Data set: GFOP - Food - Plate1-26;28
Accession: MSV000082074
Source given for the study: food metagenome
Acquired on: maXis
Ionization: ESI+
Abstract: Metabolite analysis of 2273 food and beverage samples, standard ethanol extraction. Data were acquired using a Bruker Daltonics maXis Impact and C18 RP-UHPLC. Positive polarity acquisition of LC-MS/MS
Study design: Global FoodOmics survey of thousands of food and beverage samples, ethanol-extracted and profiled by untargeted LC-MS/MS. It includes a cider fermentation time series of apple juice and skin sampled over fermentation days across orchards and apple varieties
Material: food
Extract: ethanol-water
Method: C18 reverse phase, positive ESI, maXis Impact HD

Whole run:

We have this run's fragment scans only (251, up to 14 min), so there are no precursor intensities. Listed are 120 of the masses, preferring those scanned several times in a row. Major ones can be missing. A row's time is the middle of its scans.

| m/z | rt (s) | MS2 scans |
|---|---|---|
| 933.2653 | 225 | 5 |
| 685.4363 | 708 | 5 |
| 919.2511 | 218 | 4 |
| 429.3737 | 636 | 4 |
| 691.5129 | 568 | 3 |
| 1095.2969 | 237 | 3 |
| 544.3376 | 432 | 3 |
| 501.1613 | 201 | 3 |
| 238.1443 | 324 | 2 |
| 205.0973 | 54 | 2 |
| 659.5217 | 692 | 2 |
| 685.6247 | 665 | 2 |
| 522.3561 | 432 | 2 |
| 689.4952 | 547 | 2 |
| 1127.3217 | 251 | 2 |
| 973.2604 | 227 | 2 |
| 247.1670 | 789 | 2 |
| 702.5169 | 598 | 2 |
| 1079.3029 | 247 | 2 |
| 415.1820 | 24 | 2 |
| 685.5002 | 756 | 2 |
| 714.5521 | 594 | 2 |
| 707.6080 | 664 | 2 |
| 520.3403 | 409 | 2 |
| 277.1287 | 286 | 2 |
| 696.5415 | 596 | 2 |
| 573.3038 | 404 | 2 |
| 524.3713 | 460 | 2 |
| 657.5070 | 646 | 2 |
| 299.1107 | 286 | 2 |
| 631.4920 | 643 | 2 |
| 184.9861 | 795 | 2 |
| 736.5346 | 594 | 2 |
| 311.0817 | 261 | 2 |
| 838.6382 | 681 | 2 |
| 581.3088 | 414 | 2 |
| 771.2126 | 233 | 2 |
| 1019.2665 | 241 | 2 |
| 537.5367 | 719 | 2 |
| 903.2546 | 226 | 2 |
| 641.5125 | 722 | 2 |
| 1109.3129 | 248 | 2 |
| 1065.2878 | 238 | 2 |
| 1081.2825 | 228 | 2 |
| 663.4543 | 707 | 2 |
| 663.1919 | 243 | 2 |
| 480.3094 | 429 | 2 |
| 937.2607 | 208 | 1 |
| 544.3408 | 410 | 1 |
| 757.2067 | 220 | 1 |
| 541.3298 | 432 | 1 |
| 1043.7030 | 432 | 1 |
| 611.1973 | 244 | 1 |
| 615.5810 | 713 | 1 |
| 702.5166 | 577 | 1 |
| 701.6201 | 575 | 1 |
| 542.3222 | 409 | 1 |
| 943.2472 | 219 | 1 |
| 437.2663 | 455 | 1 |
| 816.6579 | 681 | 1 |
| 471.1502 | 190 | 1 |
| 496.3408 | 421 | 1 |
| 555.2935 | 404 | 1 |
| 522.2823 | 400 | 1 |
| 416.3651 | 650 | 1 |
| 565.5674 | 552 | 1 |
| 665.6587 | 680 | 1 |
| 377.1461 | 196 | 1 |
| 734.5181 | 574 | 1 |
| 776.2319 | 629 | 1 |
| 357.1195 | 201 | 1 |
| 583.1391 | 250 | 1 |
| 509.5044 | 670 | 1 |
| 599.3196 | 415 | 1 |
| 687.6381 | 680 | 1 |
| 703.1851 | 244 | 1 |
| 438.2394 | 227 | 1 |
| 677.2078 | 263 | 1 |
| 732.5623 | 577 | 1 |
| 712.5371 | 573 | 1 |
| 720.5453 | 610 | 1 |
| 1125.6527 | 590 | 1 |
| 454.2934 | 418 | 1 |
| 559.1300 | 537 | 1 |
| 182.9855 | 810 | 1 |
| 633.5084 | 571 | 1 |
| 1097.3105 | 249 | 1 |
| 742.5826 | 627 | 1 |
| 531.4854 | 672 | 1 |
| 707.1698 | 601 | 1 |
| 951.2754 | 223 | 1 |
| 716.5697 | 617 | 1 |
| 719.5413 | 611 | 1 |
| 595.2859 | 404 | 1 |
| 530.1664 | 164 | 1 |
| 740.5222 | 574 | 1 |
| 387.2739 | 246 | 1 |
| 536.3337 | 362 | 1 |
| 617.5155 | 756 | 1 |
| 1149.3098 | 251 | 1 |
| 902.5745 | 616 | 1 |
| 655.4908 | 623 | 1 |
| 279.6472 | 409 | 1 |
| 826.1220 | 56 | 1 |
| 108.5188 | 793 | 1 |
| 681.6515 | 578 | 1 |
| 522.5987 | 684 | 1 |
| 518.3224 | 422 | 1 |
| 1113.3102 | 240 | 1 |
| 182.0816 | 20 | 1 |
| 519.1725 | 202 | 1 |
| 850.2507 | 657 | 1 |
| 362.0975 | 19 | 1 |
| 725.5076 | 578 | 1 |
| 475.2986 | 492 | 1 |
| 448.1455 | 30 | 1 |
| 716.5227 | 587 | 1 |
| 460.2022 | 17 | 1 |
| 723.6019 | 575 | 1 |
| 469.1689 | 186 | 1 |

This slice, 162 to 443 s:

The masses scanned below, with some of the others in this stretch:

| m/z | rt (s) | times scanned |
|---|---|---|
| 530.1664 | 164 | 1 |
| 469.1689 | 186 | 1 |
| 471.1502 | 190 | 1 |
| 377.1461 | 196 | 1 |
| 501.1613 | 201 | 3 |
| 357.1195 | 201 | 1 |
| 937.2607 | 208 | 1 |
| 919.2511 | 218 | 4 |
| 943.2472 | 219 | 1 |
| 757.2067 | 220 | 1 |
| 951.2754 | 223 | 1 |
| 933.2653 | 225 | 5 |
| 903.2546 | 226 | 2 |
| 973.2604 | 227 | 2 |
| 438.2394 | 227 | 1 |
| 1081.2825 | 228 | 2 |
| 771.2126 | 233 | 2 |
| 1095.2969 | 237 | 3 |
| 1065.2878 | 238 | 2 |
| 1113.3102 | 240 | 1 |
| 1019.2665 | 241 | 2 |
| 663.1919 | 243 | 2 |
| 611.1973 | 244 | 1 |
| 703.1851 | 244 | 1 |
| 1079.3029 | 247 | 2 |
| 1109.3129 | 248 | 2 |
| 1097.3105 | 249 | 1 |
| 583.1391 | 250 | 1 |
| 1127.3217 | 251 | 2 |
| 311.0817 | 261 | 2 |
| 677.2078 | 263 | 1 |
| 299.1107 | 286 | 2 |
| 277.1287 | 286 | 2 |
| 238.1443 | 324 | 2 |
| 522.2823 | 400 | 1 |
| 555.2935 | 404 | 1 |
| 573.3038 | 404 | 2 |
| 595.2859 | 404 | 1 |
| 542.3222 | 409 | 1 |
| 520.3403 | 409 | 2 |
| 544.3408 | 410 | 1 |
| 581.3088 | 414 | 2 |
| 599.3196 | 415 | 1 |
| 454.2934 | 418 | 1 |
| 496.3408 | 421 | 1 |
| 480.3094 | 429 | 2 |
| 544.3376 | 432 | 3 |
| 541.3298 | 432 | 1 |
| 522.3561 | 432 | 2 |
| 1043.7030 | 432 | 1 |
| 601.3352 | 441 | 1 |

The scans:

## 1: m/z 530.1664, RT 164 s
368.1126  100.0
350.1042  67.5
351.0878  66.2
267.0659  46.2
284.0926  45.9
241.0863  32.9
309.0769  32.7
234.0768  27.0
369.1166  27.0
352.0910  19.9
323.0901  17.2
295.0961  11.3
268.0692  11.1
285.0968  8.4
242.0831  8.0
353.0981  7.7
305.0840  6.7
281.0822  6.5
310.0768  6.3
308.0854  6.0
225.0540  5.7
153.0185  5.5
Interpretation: Best ion formula, uncertain: C26H28NO11+. (p = 0.80).
Peak formulas, by exact mass:
- 153.0185: C7H5O4+
- 234.0768: C12H12NO4+
- 241.0863: C15H13O3+
- 242.0831: C14H12NO3+
- 267.0659: C16H11O4+
- 281.0822: C17H13O4+
- 284.0926: C16H14NO4+
- 309.0769: C18H13O5+
- 310.0768: C10H16NO10+
- 350.1042: C20H16NO5+
- 351.0878: C20H15O6+
- 368.1126: C17H20O9+•

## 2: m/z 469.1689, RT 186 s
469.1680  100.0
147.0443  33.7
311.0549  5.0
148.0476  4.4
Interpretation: Likely formula C20H30O11 ([M+Na]+, ion C20H30NaO11+). (p = 0.87). Class: Organooxygen compounds. Another ion of the same compound would help confirm this.
Peak formulas, by exact mass:
- 147.0443: C9H7O2+
- 469.1680: precursor

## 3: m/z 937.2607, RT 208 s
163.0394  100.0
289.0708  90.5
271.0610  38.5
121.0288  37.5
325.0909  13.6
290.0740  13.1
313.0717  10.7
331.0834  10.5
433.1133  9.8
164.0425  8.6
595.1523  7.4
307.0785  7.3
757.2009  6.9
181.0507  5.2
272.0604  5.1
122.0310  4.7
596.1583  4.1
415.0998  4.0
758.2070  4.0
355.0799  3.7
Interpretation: [M+H]+ of C42H48O24; a weak lead is O=C(C=Cc1ccc(O)c(O)c1)OCC1OC(OC2C(OC3=Cc4c(cc(O)cc4OC4OC(CO)C(O)C(O)C4O)OC3c3ccc(O)c(O)c3)OC(CO)C(O)C2O)C(O)C(O)C1O or something close to it. (p = 0.51).
Peak formulas, by exact mass:
- 121.0288: C7H5O2+
- 163.0394: C9H7O3+
- 181.0507: C9H9O4+
- 271.0610: C15H11O5+
- 289.0708: C15H13O6+
- 313.0717: C17H13O6+
- 331.0834: C17H15O7+
- 415.0998: C28H15O4+
- 433.1133: C21H21O10+
- 595.1523: C23H31O18+
- 757.2009: C36H37O18+

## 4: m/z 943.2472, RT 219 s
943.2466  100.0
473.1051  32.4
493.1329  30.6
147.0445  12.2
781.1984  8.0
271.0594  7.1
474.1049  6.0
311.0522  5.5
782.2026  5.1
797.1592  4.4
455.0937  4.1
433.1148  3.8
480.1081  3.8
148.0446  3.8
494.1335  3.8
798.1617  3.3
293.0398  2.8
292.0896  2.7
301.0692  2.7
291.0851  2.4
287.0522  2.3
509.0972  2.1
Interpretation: Best ion formula, uncertain: C42H48NaO23+. (p = 0.70).
Peak formulas, by exact mass:
- 147.0445: C9H7O2+
- 271.0594: C13H12NaO5+
- 291.0851: C13H16NaO6+
- 301.0692: C14H14NaO6+
- 433.1148: C21H21O10+
- 473.1051: C30H17O6+
- 480.1081: C25H20O10+•
- 493.1329: C21H26NaO12+
- 781.1984: C36H38NaO18+
- 782.2026: C36H39NaO18+•
- 797.1592: C35H34NaO20+
- 798.1617: C35H35NaO20+•
- 943.2466: precursor

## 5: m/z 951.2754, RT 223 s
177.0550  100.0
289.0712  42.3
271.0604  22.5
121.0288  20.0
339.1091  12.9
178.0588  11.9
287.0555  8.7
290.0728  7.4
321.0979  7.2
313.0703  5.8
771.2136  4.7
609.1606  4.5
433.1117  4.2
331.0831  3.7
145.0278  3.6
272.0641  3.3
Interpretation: Best ion formula, uncertain: C43H51O24+. (p = 0.61).
Peak formulas, by exact mass:
- 121.0288: C7H5O2+
- 177.0550: C10H9O3+
- 271.0604: C15H11O5+
- 287.0555: C15H11O6+
- 289.0712: C15H13O6+
- 321.0979: C16H17O7+
- 339.1091: C16H19O8+
- 609.1606: C31H29O13+
- 771.2136: C37H39O18+
Ranked candidates for C43H50O24 [M+H]+:
- 0.07 COc1cc(C=CC(=O)OCC2OC(OC3=Cc4c(cc(O)cc4OC4OC(CO)C(O)C(O)C4O)OC3c3ccc(O)c(O)c3)C(OC3OC(CO)C(O)C(O)C3O)C(O)C2O)ccc1O
- 0.05 COc1cc(C=CC(=O)OCC2OC(Oc3cc(O)cc4c3C=C(OC3OC(COC5OC(C)C(O)C(O)C5O)C(O)C(O)C3O)C(c3cc(O)c(O)c(O)c3)O4)C(O)C(O)C2O)ccc1O
- 0.88 not listed

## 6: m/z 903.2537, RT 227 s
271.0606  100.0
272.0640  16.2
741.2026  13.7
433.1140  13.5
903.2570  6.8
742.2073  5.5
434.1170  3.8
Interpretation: Likely formula C42H47O22 ([M]+, ion C42H47O22+). (p = 0.92). Class: Flavonoids.
Peak formulas, by exact mass:
- 271.0606: C15H11O5+
- 433.1140: C21H21O10+
- 741.2026: C36H37O17+
- 903.2570: precursor
Ranked candidates:
- 0.05 O=C(C=Cc1ccc(O)cc1)OCC1OC(Oc2cc3c(OC4OC(CO)C(O)C(O)C4O)cc(=O)cc-3oc2-c2ccc(O)cc2)C(OC2OC(CO)C(O)C(O)C2O)C(O)C1O as [M+H]+
- 0.05 O=C(C=Cc1ccc(O)cc1)OCC1OC(OC2C(Oc3cc4c(OC5OC(CO)C(O)C(O)C5O)cc(O)cc4[o+]c3-c3ccc(O)cc3)OC(CO)C(O)C2O)C(O)C(O)C1O as [M]+
- 0.90 not listed

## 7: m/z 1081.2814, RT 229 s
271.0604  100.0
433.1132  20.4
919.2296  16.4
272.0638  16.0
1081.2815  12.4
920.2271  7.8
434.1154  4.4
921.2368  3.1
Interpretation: Ion formula C51H53O26+; adduct and structure open. (p = 0.99). Class: Flavonoids.
Peak formulas, by exact mass:
- 271.0604: C15H11O5+
- 433.1132: C21H21O10+
- 919.2296: C45H43O21+
- 1081.2815: precursor

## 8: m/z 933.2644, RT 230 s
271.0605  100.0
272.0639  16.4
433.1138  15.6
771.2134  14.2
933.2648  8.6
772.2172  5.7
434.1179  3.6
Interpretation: Likely formula C43H49O23 ([M]+, ion C43H49O23+). (p = 0.84). Class: Flavonoids.
Peak formulas, by exact mass:
- 271.0605: C15H11O5+
- 433.1138: C21H21O10+
- 771.2134: C37H39O18+
- 933.2648: precursor
Ranked candidates:
- 0.07 COc1cc(C=CC(O)=[O+]CC2OC(OC3=Cc4c(cc(O)cc4OC4OC(CO)C(O)C(O)C4O)OC3=C3C=CC(=O)C=C3)C(OC3OC(CO)C(O)C(O)C3O)C(O)C2O)ccc1O as [M]+
- 0.04 COc1cc(C=CC(=O)OCC2OC(OC3C(Oc4cc5c(OC6OC(CO)C(O)C(O)C6O)cc(=O)cc-5oc4-c4ccc(O)cc4)OC(CO)C(O)C3O)C(O)C(O)C2O)ccc1O as [M+H]+
- 0.89 not listed

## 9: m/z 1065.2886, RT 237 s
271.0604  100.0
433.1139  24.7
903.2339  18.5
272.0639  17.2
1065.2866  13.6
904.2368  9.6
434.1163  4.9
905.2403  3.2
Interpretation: Likely formula C51H53O25 ([M]+, ion C51H53O25+). (p = 0.87). Class: Flavonoids.
Peak formulas, by exact mass:
- 271.0604: C15H11O5+
- 433.1139: C21H21O10+
- 903.2339: C45H43O20+
- 1065.2866: precursor
Ranked candidates for C51H52O25 [M+H]+:
- 0.13 O=C(C=Cc1ccc(O)c(O)c1)OCC1OC(OC2C(Oc3cc4c(OC5OC(CO)C(O)C(O)C5O)cc(=O)cc-4oc3-c3ccc(O)cc3)OC(COC(=O)C=Cc3ccc(O)cc3)C(O)C2O)C(O)C(O)C1O
- 0.87 not listed

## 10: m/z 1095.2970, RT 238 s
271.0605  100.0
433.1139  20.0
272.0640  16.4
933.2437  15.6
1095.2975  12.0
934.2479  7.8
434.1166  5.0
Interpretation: Likely formula C52H55O26 ([M]+, ion C52H55O26+). (p = 0.92). Class: Flavonoids.
Peak formulas, by exact mass:
- 271.0605: C15H11O5+
- 433.1139: C21H21O10+
- 1095.2975: precursor
Ranked candidates for C52H54O26 [M+H]+:
- 0.06 COc1cc(C=CC(=O)OCC2OC(OC3C(Oc4cc5c(OC6OC(CO)C(O)C(O)C6O)cc(=O)cc-5oc4-c4ccc(O)cc4)OC(COC(=O)C=Cc4ccc(O)c(O)c4)C(O)C3O)C(O)C(O)C2O)ccc1O
- 0.05 COc1cc(C=CC(=O)OCC2OC(Oc3cc4c(OC5OC(CO)C(O)C(O)C5O)cc(=O)cc-4oc3-c3ccc(O)cc3)C(OC3OC(COC(=O)C=Cc4ccc(O)c(O)c4)C(O)C(O)C3O)C(O)C2O)ccc1O
- 0.89 not listed

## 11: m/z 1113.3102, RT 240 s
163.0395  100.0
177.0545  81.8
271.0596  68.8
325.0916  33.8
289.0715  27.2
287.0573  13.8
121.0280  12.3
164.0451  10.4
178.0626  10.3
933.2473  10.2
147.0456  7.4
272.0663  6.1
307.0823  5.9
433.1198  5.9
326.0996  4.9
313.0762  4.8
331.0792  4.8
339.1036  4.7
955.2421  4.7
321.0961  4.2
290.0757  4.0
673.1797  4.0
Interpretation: Best ion formula, uncertain: C52H57O27+. (p = 0.76).
Peak formulas, by exact mass:
- 121.0280: C7H5O2+
- 147.0456: C9H7O2+
- 163.0395: C9H7O3+
- 177.0545: C10H9O3+
- 178.0626: C10H10O3+•
- 287.0573: C15H11O6+
- 289.0715: C15H13O6+
- 307.0823: C15H15O7+
- 325.0916: C15H17O8+
- 339.1036: C23H15O3+
- 433.1198: C14H25O15+
- 673.1797: C32H33O16+
- 933.2473: C46H45O21+
- 955.2421: C41H47O26+
Ranked candidates for C52H56O27 [M+H]+:
- 0.08 COc1cc(C=CC(=O)OCC2OC(OC3C(OC4=Cc5c(cc(O)cc5OC5OC(CO)C(O)C(O)C5O)OC4c4ccc(O)c(O)c4)OC(COC(=O)C=Cc4ccc(O)c(O)c4)C(O)C3O)C(O)C(O)C2O)ccc1O
- 0.06 COc1cc(C=CC(=O)OCC2OC(OC3C(OC4=C(c5ccc(O)c(O)c5)OC5C=C(O)C=C(OC6OC(CO)C(O)C(O)C6O)C5=C4)OC(COC(=O)C=Cc4ccc(O)c(O)c4)C(O)C3O)C(O)C(O)C2O)ccc1O
- 0.04 COc1cc(C2Oc3cc(O)cc(OC4OC(CO)C(O)C(O)C4O)c3C=C2OC2OC(COC(=O)C=Cc3ccc(O)c(O)c3)C(O)C(O)C2OC2OC(COC(=O)C=Cc3ccc(O)c(O)c3)C(O)C(O)C2O)ccc1O
- 0.82 not listed

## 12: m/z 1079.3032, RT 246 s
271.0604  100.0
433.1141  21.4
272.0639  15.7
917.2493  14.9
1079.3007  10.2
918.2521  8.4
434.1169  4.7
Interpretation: [M+H]+ of C52H54O25; a weak lead is COc1cc(C=CC(=O)OCC2OC(OC3C(Oc4cc5c(OC6OC(CO)C(O)C(O)C6O)cc(=O)cc-5oc4-c4ccc(O)cc4)OC(COC(=O)C=Cc4ccc(O)cc4)C(O)C3O)C(O)C(O)C2O)ccc1O or something close to it. (p = 0.52). Class: Flavonoids.
Peak formulas, by exact mass:
- 271.0604: C15H11O5+
- 433.1141: C21H21O10+
- 1079.3007: precursor

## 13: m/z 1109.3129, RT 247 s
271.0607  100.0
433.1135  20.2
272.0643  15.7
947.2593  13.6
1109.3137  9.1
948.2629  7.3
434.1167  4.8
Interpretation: Likely formula C53H57O26 ([M]+, ion C53H57O26+). (p = 0.92).
Peak formulas, by exact mass:
- 271.0607: C15H11O5+
- 433.1135: C21H21O10+
- 1109.3137: precursor
Ranked candidates:
- 0.16 COc1cc(C=CC(=O)OCC2OC(OC3C(Oc4cc5c(OC6OC(CO)C(O)C(O)C6O)cc(=O)cc-5oc4-c4ccc(O)cc4)OC(COC(=O)C=Cc4ccc(O)c(OC)c4)C(O)C3O)C(O)C(O)C2O)ccc1O as [M+H]+
- 0.12 COc1cc(C=CC(=O)OCC2OC(Oc3cc4c(OC5OC(CO)C(O)C(O)C5O)cc(=O)cc-4oc3-c3ccc(O)cc3)C(OC3OC(CO)C(O)C(O)C3OC(=O)C=Cc3ccc(O)c(OC)c3)C(O)C2O)ccc1O as [M+H]+
- 0.04 COc1cc(C=CC(=O)OCC2OC(Oc3cc4c(OC5OC(CO)C(O)C(O)C5O)cc(O)cc4[o+]c3-c3ccc(O)cc3)C(OC3OC(CO)C(O)C(OC(=O)C=Cc4ccc(O)c(OC)c4)C3O)C(O)C2O)ccc1O as [M]+
- 0.68 not listed

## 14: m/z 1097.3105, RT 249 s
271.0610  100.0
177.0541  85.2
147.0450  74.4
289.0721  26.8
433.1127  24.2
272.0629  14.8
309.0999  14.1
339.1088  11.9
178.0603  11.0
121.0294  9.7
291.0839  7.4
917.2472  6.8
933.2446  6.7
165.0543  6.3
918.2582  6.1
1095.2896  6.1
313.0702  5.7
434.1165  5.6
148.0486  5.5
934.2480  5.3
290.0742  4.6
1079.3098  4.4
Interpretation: Likely formula C52H55O26 ([M]+, ion C52H55O26+). The selected precursor is its M+2 isotope peak. (p = 0.71)

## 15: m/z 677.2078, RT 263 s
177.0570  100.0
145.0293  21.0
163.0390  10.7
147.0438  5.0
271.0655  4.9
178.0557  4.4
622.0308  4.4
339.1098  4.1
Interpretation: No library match. No confident formula.

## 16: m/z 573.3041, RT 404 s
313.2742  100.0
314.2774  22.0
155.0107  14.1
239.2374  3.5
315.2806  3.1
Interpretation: Probably LPI 16:0, C25H49O12P, as [M+H]+. (p = 0.90).
Peak formulas, by exact mass:
- 155.0107: C3H8O5P+
- 313.2742: C19H37O3+

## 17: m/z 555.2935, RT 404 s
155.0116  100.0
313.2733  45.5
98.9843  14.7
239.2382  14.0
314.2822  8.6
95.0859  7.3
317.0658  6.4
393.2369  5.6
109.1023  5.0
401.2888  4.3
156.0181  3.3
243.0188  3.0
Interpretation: Probably LPI 16:0, C25H49O12P, as [M+H-H2O]+. (p = 0.81).
Peak formulas, by exact mass:
- 95.0859: C7H11+
- 98.9843: H4O4P+
- 109.1023: C8H13+
- 155.0116: C3H8O5P+
- 239.2382: C16H31O+
- 317.0658: C9H18O10P+

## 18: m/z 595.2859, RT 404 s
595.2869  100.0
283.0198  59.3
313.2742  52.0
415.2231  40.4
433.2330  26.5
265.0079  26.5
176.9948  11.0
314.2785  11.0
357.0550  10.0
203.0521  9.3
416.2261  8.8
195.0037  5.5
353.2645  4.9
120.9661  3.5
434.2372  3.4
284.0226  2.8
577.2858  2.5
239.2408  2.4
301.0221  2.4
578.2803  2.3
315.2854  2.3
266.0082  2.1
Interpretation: Appears at about the same time as scan 16, and the two masses fit one molecule, C25H49O12P, as [M+H]+ there and [M+Na]+ here. Probably LPI 16:0, C25H49O12P, as [M+Na]+. (p = 0.83).
Peak formulas, by exact mass:
- 195.0037: C3H9NaO6P+
- 283.0198: C6H13NaO9P+
- 313.2742: C19H37O3+
- 415.2231: C19H37NaO6P+
- 433.2330: C19H39NaO7P+
- 595.2869: precursor

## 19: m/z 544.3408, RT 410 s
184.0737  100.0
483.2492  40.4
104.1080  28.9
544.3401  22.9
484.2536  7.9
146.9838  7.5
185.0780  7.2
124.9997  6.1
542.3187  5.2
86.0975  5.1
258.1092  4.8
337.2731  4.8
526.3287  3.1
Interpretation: Probably LPC 20:4, C28H50NO7P, as [M+H]+. (p = 0.73).
Peak formulas, by exact mass:
- 86.0975: C5H12N+
- 104.1080: C5H14NO+
- 124.9997: C2H6O4P+
- 146.9838: C4H4O4P+
- 184.0737: C5H15NO4P+
- 544.3401: precursor

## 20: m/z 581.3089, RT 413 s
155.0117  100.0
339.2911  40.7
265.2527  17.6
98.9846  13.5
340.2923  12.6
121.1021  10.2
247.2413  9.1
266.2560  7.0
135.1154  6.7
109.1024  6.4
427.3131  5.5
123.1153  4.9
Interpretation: Tentatively the lipid LPI 18:1 (C27H51O12P, [M+H-H2O]+). A better scan would help confirm this. (p = 0.51).
Peak formulas, by exact mass:
- 98.9846: H4O4P+
- 109.1024: C8H13+
- 121.1021: C9H13+
- 155.0117: C3H8O5P+
- 265.2527: C18H33O+
- 339.2911: C21H39O3+

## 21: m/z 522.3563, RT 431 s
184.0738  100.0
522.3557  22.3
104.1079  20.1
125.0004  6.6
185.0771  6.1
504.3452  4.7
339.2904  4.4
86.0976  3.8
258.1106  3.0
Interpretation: LPC 18:1, C26H52NO7P, [M+H]+; lysophosphatidylcholine by its class-specific fragments. The chain is known only by its carbons and double bonds.
Peak formulas, by exact mass:
- 104.1079: C5H14NO+
- 125.0004: C2H6O4P+
- 184.0738: C5H15NO4P+
- 339.2904: C21H39O3+
- 504.3452: C26H51NO6P+
- 522.3557: precursor

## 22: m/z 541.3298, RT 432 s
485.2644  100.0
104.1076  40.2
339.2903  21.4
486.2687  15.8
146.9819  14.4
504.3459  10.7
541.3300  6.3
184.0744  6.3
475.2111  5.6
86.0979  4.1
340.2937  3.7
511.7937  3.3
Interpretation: Best ion formula, uncertain: C29H50O7P+. Another ion of the same compound would help confirm this.

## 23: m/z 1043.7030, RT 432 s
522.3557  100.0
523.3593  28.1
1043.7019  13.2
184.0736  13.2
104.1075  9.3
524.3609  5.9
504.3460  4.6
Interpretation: Appears at about the same time as scan 21, and together they fit one molecule, C26H52NO7P, as [M+H]+ there and [2M+H]+ here. So this ion is probably C52H105N2O14P2+.

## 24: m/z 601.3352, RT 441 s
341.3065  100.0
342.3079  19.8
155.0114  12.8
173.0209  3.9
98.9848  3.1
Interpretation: Probably LPI 18:0, C27H53O12P, as [M+H]+. (p = 0.78).
Peak formulas, by exact mass:
- 155.0114: C3H8O5P+
- 341.3065: C21H41O3+

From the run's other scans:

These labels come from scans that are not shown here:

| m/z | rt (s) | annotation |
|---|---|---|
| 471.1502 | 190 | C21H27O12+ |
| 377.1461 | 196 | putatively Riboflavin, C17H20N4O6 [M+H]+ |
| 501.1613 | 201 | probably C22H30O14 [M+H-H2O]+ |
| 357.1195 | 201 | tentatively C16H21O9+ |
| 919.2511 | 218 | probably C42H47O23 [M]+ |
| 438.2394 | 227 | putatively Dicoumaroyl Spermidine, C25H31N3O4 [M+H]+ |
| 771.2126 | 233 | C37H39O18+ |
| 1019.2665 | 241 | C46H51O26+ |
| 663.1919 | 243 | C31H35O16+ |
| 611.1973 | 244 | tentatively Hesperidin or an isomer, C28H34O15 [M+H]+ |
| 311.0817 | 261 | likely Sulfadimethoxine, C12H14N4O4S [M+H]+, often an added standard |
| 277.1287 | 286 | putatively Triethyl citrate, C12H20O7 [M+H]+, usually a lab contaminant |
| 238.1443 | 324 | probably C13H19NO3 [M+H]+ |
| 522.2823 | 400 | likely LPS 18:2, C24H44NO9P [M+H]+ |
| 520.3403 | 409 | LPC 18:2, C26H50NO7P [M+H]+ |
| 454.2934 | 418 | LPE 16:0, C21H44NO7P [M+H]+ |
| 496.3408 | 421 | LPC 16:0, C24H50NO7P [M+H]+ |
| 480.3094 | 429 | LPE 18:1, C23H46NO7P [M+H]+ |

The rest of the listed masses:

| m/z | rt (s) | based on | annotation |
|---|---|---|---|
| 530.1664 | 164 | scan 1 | tentatively C26H28NO11+ |
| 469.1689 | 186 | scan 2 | probably C20H30O11 [M+Na]+ |
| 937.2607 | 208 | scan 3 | tentatively O=C(C=Cc1ccc(O)c(O)c1)OCC1OC(OC2C(OC3=Cc4c(cc(O)cc4OC4OC(CO)C(O)C(O)C4O)OC3c3ccc(O)c(O)c3)OC(CO)C(O)C2O)C(O)C(O)C1O or an isomer, C42H48O24 [M+H]+ |
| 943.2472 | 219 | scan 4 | tentatively C42H48NaO23+ |
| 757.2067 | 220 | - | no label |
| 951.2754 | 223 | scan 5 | tentatively C43H51O24+ |
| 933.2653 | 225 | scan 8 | probably C43H49O23 [M]+ |
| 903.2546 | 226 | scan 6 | probably C42H47O22 [M]+ |
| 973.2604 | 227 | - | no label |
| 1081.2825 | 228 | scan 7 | C51H53O26+ |
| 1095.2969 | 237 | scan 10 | probably C52H55O26 [M]+ |
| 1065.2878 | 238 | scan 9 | probably C51H53O25 [M]+ |
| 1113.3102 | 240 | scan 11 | tentatively C52H57O27+ |
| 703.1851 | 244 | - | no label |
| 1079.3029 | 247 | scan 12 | tentatively COc1cc(C=CC(=O)OCC2OC(OC3C(Oc4cc5c(OC6OC(CO)C(O)C(O)C6O)cc(=O)cc-5oc4-c4ccc(O)cc4)OC(COC(=O)C=Cc4ccc(O)cc4)C(O)C3O)C(O)C(O)C2O)ccc1O or an isomer, C52H54O25 [M+H]+ |
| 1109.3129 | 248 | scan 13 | probably C53H57O26 [M]+ |
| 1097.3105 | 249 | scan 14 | perhaps an isotope peak of C52H55O26+ |
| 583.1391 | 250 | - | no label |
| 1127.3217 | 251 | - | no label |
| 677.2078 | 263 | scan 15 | no label |
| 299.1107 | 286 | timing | probably [M+Na]+ of the molecule that gives 277.1287 (putatively Triethyl citrate), usually a lab contaminant |
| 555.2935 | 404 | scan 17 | likely LPI 16:0, C25H49O12P [M+H-H2O]+ |
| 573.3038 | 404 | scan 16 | likely LPI 16:0, C25H49O12P [M+H]+ |
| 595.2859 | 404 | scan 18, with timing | probably [M+Na]+ of the molecule that gives 573.3038 (likely LPI 16:0) |
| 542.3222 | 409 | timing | probably [M+Na]+ of the molecule that gives 520.3403 (LPC 18:2) |
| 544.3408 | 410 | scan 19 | likely LPC 20:4, C28H50NO7P [M+H]+ |
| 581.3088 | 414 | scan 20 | tentatively LPI 18:1, C27H51O12P [M+H-H2O]+ |
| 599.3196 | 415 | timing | probably [M+H]+ of the molecule that gives 581.3088 (tentatively LPI 18:1) |
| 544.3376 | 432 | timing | probably [M+Na]+ of the molecule that gives 522.3561 (LPC 18:1) |
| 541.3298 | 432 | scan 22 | tentatively C29H50O7P+ |
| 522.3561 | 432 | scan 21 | LPC 18:1, C26H52NO7P [M+H]+ |
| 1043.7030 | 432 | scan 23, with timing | probably [2M+H]+ of the molecule that gives 522.3561 (LPC 18:1) |
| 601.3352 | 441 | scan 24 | likely LPI 18:0, C27H53O12P [M+H]+ |

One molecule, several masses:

- At 286 s, 2 masses probably come from one molecule, putatively Triethyl citrate (C12H20O7), usually a lab contaminant: 277.1287 [M+H]+ and 299.1107 [M+Na]+.
- At 404 s, 2 masses probably come from one molecule, likely LPI 16:0 (C25H49O12P): 573.3038 [M+H]+ and 595.2859 [M+Na]+.
- At 409 s, 2 masses probably come from one molecule, LPC 18:2 (C26H50NO7P): 520.3403 [M+H]+ and 542.3222 [M+Na]+.
- At 414 s, 2 masses probably come from one molecule, tentatively LPI 18:1 (C27H51O12P): 581.3088 [M+H-H2O]+ and 599.3196 [M+H]+.
- At 432 s, 3 masses probably come from one molecule, LPC 18:1 (C26H52NO7P): 522.3561 [M+H]+, 544.3376 [M+Na]+ and 1043.7030 [2M+H]+.